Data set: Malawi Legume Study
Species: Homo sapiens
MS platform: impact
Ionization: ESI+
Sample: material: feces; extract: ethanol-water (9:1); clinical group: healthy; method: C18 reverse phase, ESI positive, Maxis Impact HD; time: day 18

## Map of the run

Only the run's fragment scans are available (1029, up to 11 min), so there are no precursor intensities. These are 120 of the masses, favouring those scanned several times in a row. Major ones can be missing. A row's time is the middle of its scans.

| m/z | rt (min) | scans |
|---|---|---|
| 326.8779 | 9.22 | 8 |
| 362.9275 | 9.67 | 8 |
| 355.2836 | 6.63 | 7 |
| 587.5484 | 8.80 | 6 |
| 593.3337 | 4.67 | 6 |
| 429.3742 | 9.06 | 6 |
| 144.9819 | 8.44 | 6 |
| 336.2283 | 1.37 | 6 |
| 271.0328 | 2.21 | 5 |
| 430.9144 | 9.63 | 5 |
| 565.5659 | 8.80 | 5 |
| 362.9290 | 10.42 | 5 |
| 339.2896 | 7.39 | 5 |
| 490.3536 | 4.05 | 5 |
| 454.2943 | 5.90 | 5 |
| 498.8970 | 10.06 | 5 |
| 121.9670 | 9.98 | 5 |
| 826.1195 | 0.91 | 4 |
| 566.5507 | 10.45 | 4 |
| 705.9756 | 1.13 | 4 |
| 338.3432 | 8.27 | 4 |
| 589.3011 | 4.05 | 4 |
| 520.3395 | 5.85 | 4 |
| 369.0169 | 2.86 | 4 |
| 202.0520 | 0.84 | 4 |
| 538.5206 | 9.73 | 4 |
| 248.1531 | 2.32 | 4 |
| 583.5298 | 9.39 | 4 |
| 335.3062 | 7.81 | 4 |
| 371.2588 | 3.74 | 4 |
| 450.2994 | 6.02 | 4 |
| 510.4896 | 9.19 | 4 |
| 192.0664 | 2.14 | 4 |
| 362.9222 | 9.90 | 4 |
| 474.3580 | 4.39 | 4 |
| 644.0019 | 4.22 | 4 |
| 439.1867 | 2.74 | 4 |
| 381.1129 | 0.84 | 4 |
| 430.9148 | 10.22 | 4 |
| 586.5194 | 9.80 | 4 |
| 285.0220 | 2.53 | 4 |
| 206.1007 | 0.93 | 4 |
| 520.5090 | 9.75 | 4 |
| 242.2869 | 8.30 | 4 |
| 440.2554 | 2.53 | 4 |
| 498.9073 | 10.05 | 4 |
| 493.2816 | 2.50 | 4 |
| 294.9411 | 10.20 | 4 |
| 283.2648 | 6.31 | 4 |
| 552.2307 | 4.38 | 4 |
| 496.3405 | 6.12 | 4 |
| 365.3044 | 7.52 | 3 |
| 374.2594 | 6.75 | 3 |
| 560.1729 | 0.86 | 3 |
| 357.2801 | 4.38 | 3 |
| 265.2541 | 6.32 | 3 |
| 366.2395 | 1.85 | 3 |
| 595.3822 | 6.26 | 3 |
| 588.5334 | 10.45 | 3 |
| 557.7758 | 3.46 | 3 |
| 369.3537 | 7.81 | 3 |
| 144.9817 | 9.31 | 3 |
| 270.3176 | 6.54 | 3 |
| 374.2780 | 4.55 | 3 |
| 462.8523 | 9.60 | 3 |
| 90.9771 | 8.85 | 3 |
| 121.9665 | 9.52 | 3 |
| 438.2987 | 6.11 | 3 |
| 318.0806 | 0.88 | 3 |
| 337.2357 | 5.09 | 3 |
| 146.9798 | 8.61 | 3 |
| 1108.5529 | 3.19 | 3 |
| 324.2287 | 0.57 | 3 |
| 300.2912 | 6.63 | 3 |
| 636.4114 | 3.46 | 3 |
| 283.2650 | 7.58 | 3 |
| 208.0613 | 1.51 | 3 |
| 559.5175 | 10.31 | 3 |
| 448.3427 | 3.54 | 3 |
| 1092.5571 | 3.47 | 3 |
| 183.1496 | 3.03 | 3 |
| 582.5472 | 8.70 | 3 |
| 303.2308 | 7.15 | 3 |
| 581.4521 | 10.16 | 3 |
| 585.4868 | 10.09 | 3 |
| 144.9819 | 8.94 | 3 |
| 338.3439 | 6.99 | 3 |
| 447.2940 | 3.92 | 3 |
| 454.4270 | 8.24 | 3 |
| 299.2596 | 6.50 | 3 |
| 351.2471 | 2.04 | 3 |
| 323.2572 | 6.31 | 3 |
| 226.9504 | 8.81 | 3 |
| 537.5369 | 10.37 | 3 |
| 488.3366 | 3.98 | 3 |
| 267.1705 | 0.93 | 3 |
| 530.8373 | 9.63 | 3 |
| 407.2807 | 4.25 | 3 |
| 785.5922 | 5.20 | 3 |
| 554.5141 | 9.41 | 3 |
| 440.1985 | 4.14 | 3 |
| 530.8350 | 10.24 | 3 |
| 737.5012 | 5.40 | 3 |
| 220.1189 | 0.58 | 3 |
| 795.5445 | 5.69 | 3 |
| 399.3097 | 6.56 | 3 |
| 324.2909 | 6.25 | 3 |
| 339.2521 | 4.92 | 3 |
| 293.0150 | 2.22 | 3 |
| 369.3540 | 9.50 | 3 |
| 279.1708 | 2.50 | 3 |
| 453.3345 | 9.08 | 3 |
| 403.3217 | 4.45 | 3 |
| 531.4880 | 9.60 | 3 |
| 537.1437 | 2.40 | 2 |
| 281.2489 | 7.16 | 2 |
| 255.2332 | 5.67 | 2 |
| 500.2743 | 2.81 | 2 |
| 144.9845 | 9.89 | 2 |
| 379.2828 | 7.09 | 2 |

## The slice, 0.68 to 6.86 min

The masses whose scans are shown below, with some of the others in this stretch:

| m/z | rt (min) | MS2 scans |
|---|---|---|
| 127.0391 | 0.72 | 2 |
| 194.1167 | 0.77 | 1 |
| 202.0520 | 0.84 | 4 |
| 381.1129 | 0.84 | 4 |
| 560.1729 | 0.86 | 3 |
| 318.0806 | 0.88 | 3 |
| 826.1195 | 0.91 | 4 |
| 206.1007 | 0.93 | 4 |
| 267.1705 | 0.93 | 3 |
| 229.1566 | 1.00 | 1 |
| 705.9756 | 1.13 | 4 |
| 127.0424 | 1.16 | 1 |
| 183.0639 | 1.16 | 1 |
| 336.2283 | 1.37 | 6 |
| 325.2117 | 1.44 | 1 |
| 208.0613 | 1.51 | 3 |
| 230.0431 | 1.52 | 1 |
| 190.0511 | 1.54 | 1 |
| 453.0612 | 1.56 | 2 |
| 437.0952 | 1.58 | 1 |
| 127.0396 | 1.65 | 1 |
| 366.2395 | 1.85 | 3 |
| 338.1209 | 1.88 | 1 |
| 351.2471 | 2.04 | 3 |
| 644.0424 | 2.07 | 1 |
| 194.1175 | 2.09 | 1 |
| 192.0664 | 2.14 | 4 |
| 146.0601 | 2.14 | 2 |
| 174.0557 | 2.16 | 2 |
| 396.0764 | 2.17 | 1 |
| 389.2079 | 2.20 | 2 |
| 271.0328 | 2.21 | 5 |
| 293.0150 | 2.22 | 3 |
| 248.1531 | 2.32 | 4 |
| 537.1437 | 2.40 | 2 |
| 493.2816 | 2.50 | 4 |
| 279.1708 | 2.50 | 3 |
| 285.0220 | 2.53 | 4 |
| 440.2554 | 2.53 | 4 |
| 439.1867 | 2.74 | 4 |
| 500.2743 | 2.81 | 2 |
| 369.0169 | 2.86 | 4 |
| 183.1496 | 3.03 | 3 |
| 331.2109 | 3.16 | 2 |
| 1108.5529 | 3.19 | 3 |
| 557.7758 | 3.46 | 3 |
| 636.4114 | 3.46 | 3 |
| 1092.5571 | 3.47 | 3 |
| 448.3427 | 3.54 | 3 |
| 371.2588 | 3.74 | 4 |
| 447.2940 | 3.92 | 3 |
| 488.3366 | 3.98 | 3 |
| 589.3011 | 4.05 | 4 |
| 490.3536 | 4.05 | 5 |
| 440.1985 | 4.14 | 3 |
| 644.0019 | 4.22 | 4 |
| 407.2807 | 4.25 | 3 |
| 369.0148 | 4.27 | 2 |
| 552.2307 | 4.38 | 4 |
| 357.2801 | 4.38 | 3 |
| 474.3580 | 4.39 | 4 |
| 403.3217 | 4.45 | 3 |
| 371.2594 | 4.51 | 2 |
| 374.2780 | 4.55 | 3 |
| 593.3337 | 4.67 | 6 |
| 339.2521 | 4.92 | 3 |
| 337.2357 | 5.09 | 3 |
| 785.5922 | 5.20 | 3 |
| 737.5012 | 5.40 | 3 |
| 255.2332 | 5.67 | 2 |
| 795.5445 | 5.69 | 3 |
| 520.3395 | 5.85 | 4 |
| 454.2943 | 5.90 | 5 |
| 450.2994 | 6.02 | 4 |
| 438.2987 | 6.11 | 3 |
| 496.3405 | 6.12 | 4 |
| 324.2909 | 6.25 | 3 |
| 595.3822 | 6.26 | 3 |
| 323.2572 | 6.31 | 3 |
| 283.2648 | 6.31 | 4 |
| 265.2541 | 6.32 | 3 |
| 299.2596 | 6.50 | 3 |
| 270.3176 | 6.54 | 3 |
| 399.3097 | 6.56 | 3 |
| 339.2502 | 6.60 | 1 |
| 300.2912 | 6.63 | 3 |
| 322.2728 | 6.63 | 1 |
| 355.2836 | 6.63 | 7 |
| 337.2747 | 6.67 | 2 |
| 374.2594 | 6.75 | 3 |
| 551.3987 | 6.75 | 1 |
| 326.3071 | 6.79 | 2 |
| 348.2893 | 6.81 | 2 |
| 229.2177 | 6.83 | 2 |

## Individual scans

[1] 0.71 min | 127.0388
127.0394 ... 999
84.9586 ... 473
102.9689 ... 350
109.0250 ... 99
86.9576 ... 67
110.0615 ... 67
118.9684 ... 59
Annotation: Likely inorganic or metal-containing ion. (p = 0.80)

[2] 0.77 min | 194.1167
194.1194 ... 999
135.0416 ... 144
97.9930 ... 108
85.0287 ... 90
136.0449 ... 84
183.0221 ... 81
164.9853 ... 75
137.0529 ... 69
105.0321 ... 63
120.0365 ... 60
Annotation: Composition C11H16NO2+; not identified further. A better scan would help confirm this.

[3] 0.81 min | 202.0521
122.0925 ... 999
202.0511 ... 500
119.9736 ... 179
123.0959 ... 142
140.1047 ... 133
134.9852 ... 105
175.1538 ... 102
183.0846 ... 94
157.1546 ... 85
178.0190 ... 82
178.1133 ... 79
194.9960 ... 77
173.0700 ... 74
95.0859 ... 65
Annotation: Composition C6H13NNaO3S+; not identified further. A better scan would help confirm this. Some main peaks are unassigned, so the spectrum may be mixed.

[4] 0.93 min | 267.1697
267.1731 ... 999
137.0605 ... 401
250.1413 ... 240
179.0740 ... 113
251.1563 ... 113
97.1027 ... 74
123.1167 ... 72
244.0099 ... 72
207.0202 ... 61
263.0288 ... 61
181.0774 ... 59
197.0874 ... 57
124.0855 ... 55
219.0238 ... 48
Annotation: Ion formula probably C14H23N2O3+. A better scan would help confirm this.

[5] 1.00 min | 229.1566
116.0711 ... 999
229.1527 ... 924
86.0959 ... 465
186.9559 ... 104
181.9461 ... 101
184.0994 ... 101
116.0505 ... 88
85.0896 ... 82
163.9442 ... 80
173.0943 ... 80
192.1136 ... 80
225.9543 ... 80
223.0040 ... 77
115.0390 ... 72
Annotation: Precursor loses C2H7N to 184.0994. By mass alone: 116.0711 C5H10NO2+, 115.0390 C5H7O3+. Formula candidates: C11H21N2O3+, score 0.13.

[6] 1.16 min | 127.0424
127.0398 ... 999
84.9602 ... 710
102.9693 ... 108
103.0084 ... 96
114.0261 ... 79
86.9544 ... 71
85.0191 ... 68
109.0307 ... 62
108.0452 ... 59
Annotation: Likely inorganic or metal-containing ion. (p = 0.80)

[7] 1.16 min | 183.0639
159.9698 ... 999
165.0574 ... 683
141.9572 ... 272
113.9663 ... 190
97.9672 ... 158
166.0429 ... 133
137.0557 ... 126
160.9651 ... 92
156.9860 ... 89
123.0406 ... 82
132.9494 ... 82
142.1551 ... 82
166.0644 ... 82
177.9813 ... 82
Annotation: Ion formula probably C9H11O4+. A better scan would help confirm this. Some main peaks are unassigned, so the spectrum may be mixed.

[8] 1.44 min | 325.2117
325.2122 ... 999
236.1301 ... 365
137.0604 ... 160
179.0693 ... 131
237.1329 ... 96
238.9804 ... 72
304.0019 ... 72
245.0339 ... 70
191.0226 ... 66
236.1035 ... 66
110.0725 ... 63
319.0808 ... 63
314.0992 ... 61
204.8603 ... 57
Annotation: Ion formula probably C17H29N2O4+.

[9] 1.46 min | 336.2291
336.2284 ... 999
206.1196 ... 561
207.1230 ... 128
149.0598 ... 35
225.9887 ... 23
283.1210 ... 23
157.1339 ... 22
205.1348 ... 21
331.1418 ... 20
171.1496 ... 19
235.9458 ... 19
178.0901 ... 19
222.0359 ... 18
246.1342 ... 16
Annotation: Ion C18H30N3O3+, likely [M+H]+ of C18H29N3O3; structure open. A better scan would help confirm this. (p = 0.78).
Fragment ions: 336.2284 = precursor; 206.1196 = C12H16NO2+; 149.0598 = C9H9O2+

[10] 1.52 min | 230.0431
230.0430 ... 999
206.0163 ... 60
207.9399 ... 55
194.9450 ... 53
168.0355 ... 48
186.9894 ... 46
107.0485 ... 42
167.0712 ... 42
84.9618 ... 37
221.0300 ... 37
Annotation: Ion formula probably C10H9NNaO4+. Another ion of the same compound would help confirm this.

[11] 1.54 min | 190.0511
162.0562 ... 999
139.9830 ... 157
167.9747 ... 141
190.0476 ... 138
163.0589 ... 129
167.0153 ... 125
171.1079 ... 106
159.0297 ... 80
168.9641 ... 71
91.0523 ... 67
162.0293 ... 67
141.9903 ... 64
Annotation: [M+H]+ of C10H7NO3; best candidate, uncertain: Kynurenic acid, O=C(O)c1cc(=O)c2ccccc2[nH]1. A better scan would help confirm this. (p = 0.69).
Chance of each structure for C10H7NO3 [M+H]+: Kynurenic acid, O=C(O)c1cc(=O)c2ccccc2[nH]1, p=69%; none of these, p=31%
Fragment ions: 162.0562 = C9H8NO2+

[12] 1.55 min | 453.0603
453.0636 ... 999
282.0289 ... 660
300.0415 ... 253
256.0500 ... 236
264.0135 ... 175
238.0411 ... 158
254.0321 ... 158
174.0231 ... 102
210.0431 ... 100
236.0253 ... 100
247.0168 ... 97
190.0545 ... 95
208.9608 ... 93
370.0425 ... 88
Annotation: Formula candidates: C18H17N2O10S+, score 0.17.

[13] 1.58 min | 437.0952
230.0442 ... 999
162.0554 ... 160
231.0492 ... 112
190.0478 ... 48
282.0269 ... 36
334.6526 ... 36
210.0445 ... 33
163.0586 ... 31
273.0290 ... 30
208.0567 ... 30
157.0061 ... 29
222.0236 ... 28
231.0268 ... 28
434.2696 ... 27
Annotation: Ion formula probably C20H18N2NaO8+. (p = 0.87).
Fragment ions: 190.0478 = C8H9NNaO3+; 162.0554 = C9H8NO2+

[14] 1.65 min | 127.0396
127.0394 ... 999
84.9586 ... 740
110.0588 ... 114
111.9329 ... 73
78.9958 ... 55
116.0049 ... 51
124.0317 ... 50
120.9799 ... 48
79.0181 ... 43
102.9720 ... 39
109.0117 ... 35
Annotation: Ion formula probably C6H7O3+. A better scan would help confirm this.

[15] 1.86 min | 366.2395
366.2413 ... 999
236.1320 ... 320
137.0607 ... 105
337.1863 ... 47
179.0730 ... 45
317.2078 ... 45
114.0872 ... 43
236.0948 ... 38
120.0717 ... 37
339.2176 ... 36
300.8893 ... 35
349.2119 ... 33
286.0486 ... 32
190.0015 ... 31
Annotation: Ion C19H32N3O4+, likely [M+H]+ of C19H31N3O4; structure open. (p = 0.90). Class: Phenols. A better scan would help confirm this.
Chance of each structure for C19H31N3O4 [M+H]+: COc1cc(CCC(=O)NCCCNCCCCNC(C)=O)ccc1O (in silico), p=18%; none of these, p=82%
Fragment ions: 366.2413 = precursor; 349.2119 = C19H29N2O4+; 137.0607 = C8H9O2+

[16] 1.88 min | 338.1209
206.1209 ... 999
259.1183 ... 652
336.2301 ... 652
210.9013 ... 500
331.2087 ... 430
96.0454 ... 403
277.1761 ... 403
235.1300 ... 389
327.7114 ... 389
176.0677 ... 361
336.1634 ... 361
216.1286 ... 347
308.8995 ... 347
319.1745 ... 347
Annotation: Ion formula probably C16H20NO7+. A better scan would help confirm this.

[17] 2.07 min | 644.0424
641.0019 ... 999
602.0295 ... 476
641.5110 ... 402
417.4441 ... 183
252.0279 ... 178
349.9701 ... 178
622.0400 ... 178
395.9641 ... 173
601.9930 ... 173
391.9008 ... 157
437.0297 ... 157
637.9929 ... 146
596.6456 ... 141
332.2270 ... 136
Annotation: Precursor loses C2H2O to 602.0295, C3H6 to 601.9930.

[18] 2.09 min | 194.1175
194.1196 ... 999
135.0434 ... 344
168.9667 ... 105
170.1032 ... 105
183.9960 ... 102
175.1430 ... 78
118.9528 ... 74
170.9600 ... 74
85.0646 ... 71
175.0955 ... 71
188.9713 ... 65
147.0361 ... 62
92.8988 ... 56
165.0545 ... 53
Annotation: Ion formula probably C11H16NO2+.

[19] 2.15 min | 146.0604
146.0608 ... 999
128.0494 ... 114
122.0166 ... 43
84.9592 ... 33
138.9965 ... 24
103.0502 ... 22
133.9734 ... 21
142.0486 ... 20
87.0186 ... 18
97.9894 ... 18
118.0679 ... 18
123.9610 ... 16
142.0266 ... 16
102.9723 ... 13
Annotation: Composition C9H8NO+; not identified further. May be an in-source fragment.

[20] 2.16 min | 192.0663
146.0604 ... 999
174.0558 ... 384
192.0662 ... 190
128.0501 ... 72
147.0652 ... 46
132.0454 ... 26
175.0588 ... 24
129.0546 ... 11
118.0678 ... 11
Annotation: Likely (2-oxo-2,3-dihydro-1H-indol-3-yl)acetic acid, O=C(O)CC1C(O)=Nc2ccccc21 (C10H9NO3, [M+H]+). (p = 0.78). Class: Indoles and derivatives.
Chance of each structure for C10H9NO3 [M+H]+: (2-oxo-2,3-dihydro-1H-indol-3-yl)acetic acid, O=C(O)CC1C(O)=Nc2ccccc21, p=78%; 4-hydroxy-1,2-dihydroquinoline-2-carboxylic acid, O=C(O)C1C=C(O)c2ccccc2N1, p=3%; none of these, p=19%
Fragment ions: 192.0662 = precursor; 174.0558 = C10H8NO2+; 146.0604 = C9H8NO+; 128.0501 = C9H6N+

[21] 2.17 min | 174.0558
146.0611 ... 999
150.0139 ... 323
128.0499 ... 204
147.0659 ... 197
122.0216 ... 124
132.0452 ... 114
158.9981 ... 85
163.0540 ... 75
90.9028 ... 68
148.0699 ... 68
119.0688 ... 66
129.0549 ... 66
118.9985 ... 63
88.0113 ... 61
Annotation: Appears at about the same time as scan 20, and together they fit one molecule, C10H9NO3, as [M+H]+ there and [M+H-H2O]+ here. That would make the ion C10H8NO2+.
Chance of each structure: (2-oxo-2,3-dihydro-1H-indol-3-yl)acetic acid, O=C(O)CC1C(O)=Nc2ccccc21 as [M+H-H2O]+, p=18%; N-Phenylmaleimide, O=C1C=CC(=O)N1c1ccccc1 as [M+H]+, p=3%; none of these, p=79%
Fragment ions: 146.0611 = C9H8NO+; 132.0452 = C8H6NO+; 128.0499 = C9H6N+

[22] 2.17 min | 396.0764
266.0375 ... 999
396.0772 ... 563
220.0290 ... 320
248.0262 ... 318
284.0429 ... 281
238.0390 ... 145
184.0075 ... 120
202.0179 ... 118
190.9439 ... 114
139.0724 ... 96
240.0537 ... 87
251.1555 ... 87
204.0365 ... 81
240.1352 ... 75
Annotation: Formula candidates: C17H19ClN3O4S+, score 0.08.

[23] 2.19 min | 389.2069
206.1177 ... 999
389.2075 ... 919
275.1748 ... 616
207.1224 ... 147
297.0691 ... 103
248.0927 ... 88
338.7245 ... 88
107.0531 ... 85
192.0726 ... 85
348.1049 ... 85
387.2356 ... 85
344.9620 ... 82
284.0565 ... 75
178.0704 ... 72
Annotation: Ion C21H29N2O5+, likely [M+H]+ of C21H28N2O5; structure open. (p = 0.84).
Chance of each structure for C21H28N2O5 [M+H]+: CC(NC(CCc1ccccc1)C(=O)O)C(=O)N1C(C(=O)O)CC2CCCC21, p=34%; none of these, p=66%
Fragment ions: 389.2075 = precursor; 275.1748 = C16H23N2O2+; 248.0927 = C13H14NO4+; 206.1177 = C12H16NO2+; 178.0704 = C6H12NO5+

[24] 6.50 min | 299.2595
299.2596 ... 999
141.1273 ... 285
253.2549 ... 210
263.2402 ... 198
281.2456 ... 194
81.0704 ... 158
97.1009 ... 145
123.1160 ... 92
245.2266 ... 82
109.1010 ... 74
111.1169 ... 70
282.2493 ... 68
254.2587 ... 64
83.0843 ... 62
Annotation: Ion C18H35O3+, likely [M+H]+ of C18H34O3; structure open. (p = 0.87).
Chance of each structure for C18H34O3 [M+H]+: 10-Oxooctadecanoic acid, CCCCCCCCC(=O)CCCCCCCCC(=O)O, p=26%; FA 18:1+1O, CCCCCCCCC1OC1CCCCCCCC(=O)O, p=5%; none of these, p=69%
Fragment ions: 299.2596 = precursor; 253.2549 = C17H33O+; 245.2266 = C18H29+; 141.1273 = C9H17O+; 123.1160 = C9H15+; 111.1169 = C8H15+; 109.1010 = C8H13+; 97.1009 = C7H13+; 81.0704 = C6H9+

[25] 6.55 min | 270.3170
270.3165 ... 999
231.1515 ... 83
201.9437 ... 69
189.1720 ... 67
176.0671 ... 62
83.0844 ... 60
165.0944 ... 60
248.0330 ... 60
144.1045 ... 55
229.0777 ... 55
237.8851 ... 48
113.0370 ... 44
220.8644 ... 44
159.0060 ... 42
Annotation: Ion formula probably C18H40N+. A better scan would help confirm this.

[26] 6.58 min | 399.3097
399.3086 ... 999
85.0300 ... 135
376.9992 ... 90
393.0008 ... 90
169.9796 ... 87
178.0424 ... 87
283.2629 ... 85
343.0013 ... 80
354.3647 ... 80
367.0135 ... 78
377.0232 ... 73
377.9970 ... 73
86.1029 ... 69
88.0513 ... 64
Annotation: Ion formula probably C21H44NaO5+. Another ion of the same compound would help confirm this.

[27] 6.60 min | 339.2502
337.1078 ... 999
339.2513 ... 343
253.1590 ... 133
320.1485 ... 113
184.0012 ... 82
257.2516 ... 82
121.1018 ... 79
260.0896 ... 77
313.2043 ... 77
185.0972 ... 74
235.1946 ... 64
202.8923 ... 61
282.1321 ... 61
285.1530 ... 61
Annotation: Ion formula probably C20H35O4+. A better scan would help confirm this. Some main peaks are unassigned, so the spectrum may be mixed.

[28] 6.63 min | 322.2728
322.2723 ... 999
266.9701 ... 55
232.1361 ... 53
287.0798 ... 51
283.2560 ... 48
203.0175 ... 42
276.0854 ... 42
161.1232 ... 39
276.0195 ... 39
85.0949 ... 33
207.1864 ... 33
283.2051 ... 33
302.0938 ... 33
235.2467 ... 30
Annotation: Ion formula probably C20H36NO2+. A better scan would help confirm this.

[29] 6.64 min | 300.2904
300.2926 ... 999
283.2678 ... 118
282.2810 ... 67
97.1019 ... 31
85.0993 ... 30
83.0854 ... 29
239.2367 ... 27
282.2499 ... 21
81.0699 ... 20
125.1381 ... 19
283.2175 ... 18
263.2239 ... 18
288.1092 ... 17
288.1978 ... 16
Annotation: Ion C18H38NO2+, likely [M+H]+ of C18H37NO2; structure open.

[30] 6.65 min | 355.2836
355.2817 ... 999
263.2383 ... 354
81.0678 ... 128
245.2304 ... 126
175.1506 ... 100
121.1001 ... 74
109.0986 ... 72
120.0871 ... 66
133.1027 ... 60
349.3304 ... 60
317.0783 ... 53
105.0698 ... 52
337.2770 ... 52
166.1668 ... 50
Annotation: By mass alone: 133.1027 C10H13+, 105.0698 C8H9+.

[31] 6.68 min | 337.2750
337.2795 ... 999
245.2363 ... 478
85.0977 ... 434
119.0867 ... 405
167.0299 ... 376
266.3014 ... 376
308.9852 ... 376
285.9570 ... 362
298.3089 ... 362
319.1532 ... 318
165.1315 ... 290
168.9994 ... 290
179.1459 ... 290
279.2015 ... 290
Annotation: Composition C21H37O3+; not identified further. A better scan would help confirm this.

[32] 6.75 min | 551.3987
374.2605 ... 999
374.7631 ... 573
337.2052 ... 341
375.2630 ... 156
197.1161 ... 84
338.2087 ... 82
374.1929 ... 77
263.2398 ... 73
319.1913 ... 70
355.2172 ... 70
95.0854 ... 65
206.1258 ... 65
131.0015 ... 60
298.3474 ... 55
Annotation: Ion formula probably C31H56N2O4P+. Another ion of the same compound would help confirm this. (p = 0.60).
Fragment ions: 355.2172 = C18H32N2O3P+; 298.3474 = C20H44N+; 95.0854 = C7H11+

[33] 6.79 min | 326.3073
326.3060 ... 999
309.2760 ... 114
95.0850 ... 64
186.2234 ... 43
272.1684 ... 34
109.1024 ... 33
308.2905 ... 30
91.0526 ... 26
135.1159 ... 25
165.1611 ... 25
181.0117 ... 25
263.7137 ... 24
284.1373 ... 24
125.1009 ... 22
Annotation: Composition C20H40NO2+; not identified further.

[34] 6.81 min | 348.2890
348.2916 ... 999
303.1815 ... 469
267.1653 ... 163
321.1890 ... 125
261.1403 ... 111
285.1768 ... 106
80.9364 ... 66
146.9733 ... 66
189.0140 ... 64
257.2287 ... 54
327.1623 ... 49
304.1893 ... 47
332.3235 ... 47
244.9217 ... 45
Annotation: Ion formula probably C22H38NO2+. A better scan would help confirm this.

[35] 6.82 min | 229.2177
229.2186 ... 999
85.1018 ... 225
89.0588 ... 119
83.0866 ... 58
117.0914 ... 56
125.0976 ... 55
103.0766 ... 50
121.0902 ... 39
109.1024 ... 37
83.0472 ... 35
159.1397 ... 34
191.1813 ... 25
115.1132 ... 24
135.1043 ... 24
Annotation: Ion C14H29O2+, likely [M+H]+ of C14H28O2; structure open. (p = 0.94). Class: Fatty Acyls.
Fragment ions: 229.2186 = precursor; 125.0976 = C8H13O+; 117.0914 = C6H13O2+; 115.1132 = C7H15O+; 109.1024 = C8H13+; 103.0766 = C5H11O2+; 85.1018 = C6H13+; 83.0866 = C6H11+

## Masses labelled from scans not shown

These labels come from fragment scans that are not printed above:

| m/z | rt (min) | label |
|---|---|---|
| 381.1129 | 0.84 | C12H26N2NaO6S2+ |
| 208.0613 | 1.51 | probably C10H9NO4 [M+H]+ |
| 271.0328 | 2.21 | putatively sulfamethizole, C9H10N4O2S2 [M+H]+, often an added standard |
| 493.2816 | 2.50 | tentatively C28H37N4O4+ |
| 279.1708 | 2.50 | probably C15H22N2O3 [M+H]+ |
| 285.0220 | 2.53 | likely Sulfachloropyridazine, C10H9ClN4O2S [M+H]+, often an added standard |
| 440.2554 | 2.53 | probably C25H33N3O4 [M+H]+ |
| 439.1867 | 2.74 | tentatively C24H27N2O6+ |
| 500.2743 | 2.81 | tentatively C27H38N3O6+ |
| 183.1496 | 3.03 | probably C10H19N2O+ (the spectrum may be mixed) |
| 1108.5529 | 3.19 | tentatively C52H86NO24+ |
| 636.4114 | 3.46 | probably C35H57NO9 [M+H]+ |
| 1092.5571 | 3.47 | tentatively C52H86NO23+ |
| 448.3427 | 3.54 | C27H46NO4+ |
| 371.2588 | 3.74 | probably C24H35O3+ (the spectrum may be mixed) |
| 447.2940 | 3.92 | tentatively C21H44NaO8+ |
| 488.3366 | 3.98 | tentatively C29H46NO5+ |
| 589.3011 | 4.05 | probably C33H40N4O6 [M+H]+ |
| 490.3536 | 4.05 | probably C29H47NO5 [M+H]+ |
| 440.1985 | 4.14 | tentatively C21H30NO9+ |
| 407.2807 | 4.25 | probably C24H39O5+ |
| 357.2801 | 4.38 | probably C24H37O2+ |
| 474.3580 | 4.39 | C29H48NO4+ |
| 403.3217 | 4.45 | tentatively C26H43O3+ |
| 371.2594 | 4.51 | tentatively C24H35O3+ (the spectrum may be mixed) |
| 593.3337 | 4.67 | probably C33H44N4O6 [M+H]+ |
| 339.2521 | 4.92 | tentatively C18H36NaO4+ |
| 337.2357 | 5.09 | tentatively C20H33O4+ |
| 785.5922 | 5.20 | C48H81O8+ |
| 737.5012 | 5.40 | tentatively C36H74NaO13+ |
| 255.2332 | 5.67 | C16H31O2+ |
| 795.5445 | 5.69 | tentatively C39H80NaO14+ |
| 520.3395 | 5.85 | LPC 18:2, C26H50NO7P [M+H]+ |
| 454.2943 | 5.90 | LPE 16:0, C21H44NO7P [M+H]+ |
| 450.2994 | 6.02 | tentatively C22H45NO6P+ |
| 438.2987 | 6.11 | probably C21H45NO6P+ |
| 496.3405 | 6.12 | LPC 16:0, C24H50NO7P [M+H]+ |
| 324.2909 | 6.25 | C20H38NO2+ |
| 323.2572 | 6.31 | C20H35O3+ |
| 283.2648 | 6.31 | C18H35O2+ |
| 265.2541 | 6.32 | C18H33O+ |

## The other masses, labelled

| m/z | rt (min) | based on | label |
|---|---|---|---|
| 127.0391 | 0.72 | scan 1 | probably an inorganic or metal-containing ion |
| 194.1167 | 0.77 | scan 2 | probably C11H16NO2+ |
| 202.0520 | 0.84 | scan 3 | probably C6H13NNaO3S+ (the spectrum may be mixed) |
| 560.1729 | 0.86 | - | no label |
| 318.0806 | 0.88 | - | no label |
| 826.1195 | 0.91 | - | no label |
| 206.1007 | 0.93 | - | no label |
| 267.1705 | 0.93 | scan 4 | tentatively C14H23N2O3+ |
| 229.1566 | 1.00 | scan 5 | no label |
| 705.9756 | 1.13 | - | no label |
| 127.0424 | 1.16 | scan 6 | probably an inorganic or metal-containing ion |
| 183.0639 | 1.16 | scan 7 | tentatively C9H11O4+ (the spectrum may be mixed) |
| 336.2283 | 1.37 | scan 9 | probably C18H29N3O3 [M+H]+ |
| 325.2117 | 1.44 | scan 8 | tentatively C17H29N2O4+ |
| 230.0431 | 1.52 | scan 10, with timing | probably [M+Na]+ of the molecule that gives 208.0613 (C10H9NO4) |
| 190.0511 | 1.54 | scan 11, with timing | tentatively Kynurenic acid, C10H7NO3 [M+H]+, though it may just be [M+H-H2O]+ of the molecule that gives 208.0613 (C10H9NO4) |
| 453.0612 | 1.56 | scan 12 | no label |
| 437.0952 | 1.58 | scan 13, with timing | probably [2M+Na]+ of the molecule that gives 208.0613 (C10H9NO4) |
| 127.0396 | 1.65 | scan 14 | tentatively C6H7O3+ |
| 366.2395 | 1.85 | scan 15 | probably C19H31N3O4 [M+H]+ |
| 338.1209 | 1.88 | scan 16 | tentatively C16H20NO7+ |
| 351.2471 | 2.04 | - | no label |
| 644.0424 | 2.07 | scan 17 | no label |
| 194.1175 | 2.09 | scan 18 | tentatively C11H16NO2+ |
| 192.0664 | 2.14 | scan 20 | likely (2-oxo-2,3-dihydro-1H-indol-3-yl)acetic acid, C10H9NO3 [M+H]+ |
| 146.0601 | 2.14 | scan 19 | probably C9H8NO+ |
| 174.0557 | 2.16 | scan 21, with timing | probably [M+H-H2O]+ of the molecule that gives 192.0664 (likely (2-oxo-2,3-dihydro-1H-indol-3-yl)acetic acid) |
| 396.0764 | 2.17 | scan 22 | no label |
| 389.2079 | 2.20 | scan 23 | probably C21H28N2O5 [M+H]+ |
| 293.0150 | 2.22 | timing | probably [M+Na]+ of the molecule that gives 271.0328 (putatively sulfamethizole), often an added standard |
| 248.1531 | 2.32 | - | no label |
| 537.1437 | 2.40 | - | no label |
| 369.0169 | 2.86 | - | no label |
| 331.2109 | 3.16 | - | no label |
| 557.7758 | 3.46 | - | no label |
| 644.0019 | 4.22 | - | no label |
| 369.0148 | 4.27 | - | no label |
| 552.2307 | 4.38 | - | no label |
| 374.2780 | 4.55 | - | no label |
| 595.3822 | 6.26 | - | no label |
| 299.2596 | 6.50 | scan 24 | probably C18H34O3 [M+H]+ |
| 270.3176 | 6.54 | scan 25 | tentatively C18H40N+ |
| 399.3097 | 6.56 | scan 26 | tentatively C21H44NaO5+ |
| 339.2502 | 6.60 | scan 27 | tentatively C20H35O4+ (the spectrum may be mixed) |
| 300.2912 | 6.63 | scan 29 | probably C18H37NO2 [M+H]+ |
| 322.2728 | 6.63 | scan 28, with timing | tentatively C20H36NO2+, though it may just be [M+Na]+ of the molecule that gives 300.2912 (C18H37NO2) |
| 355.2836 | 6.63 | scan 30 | no label |
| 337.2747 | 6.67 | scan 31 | probably C21H37O3+ |
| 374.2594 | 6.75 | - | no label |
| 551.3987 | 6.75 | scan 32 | tentatively C31H56N2O4P+ |
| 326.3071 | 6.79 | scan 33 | probably C20H40NO2+ |
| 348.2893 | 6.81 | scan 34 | tentatively C22H38NO2+ |
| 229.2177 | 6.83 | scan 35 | probably C14H28O2 [M+H]+ |

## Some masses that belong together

- At 1.51 min, 3 masses probably come from one molecule, C10H9NO4: 208.0613 [M+H]+, 230.0431 [M+Na]+ and 437.0952 [2M+Na]+.
- At 2.14 min, 2 masses probably come from one molecule, likely (2-oxo-2,3-dihydro-1H-indol-3-yl)acetic acid (C10H9NO3): 192.0664 [M+H]+ and 174.0557 [M+H-H2O]+.
- At 2.21 min, 2 masses probably come from one molecule, putatively sulfamethizole (C9H10N4O2S2), often an added standard: 271.0328 [M+H]+ and 293.0150 [M+Na]+.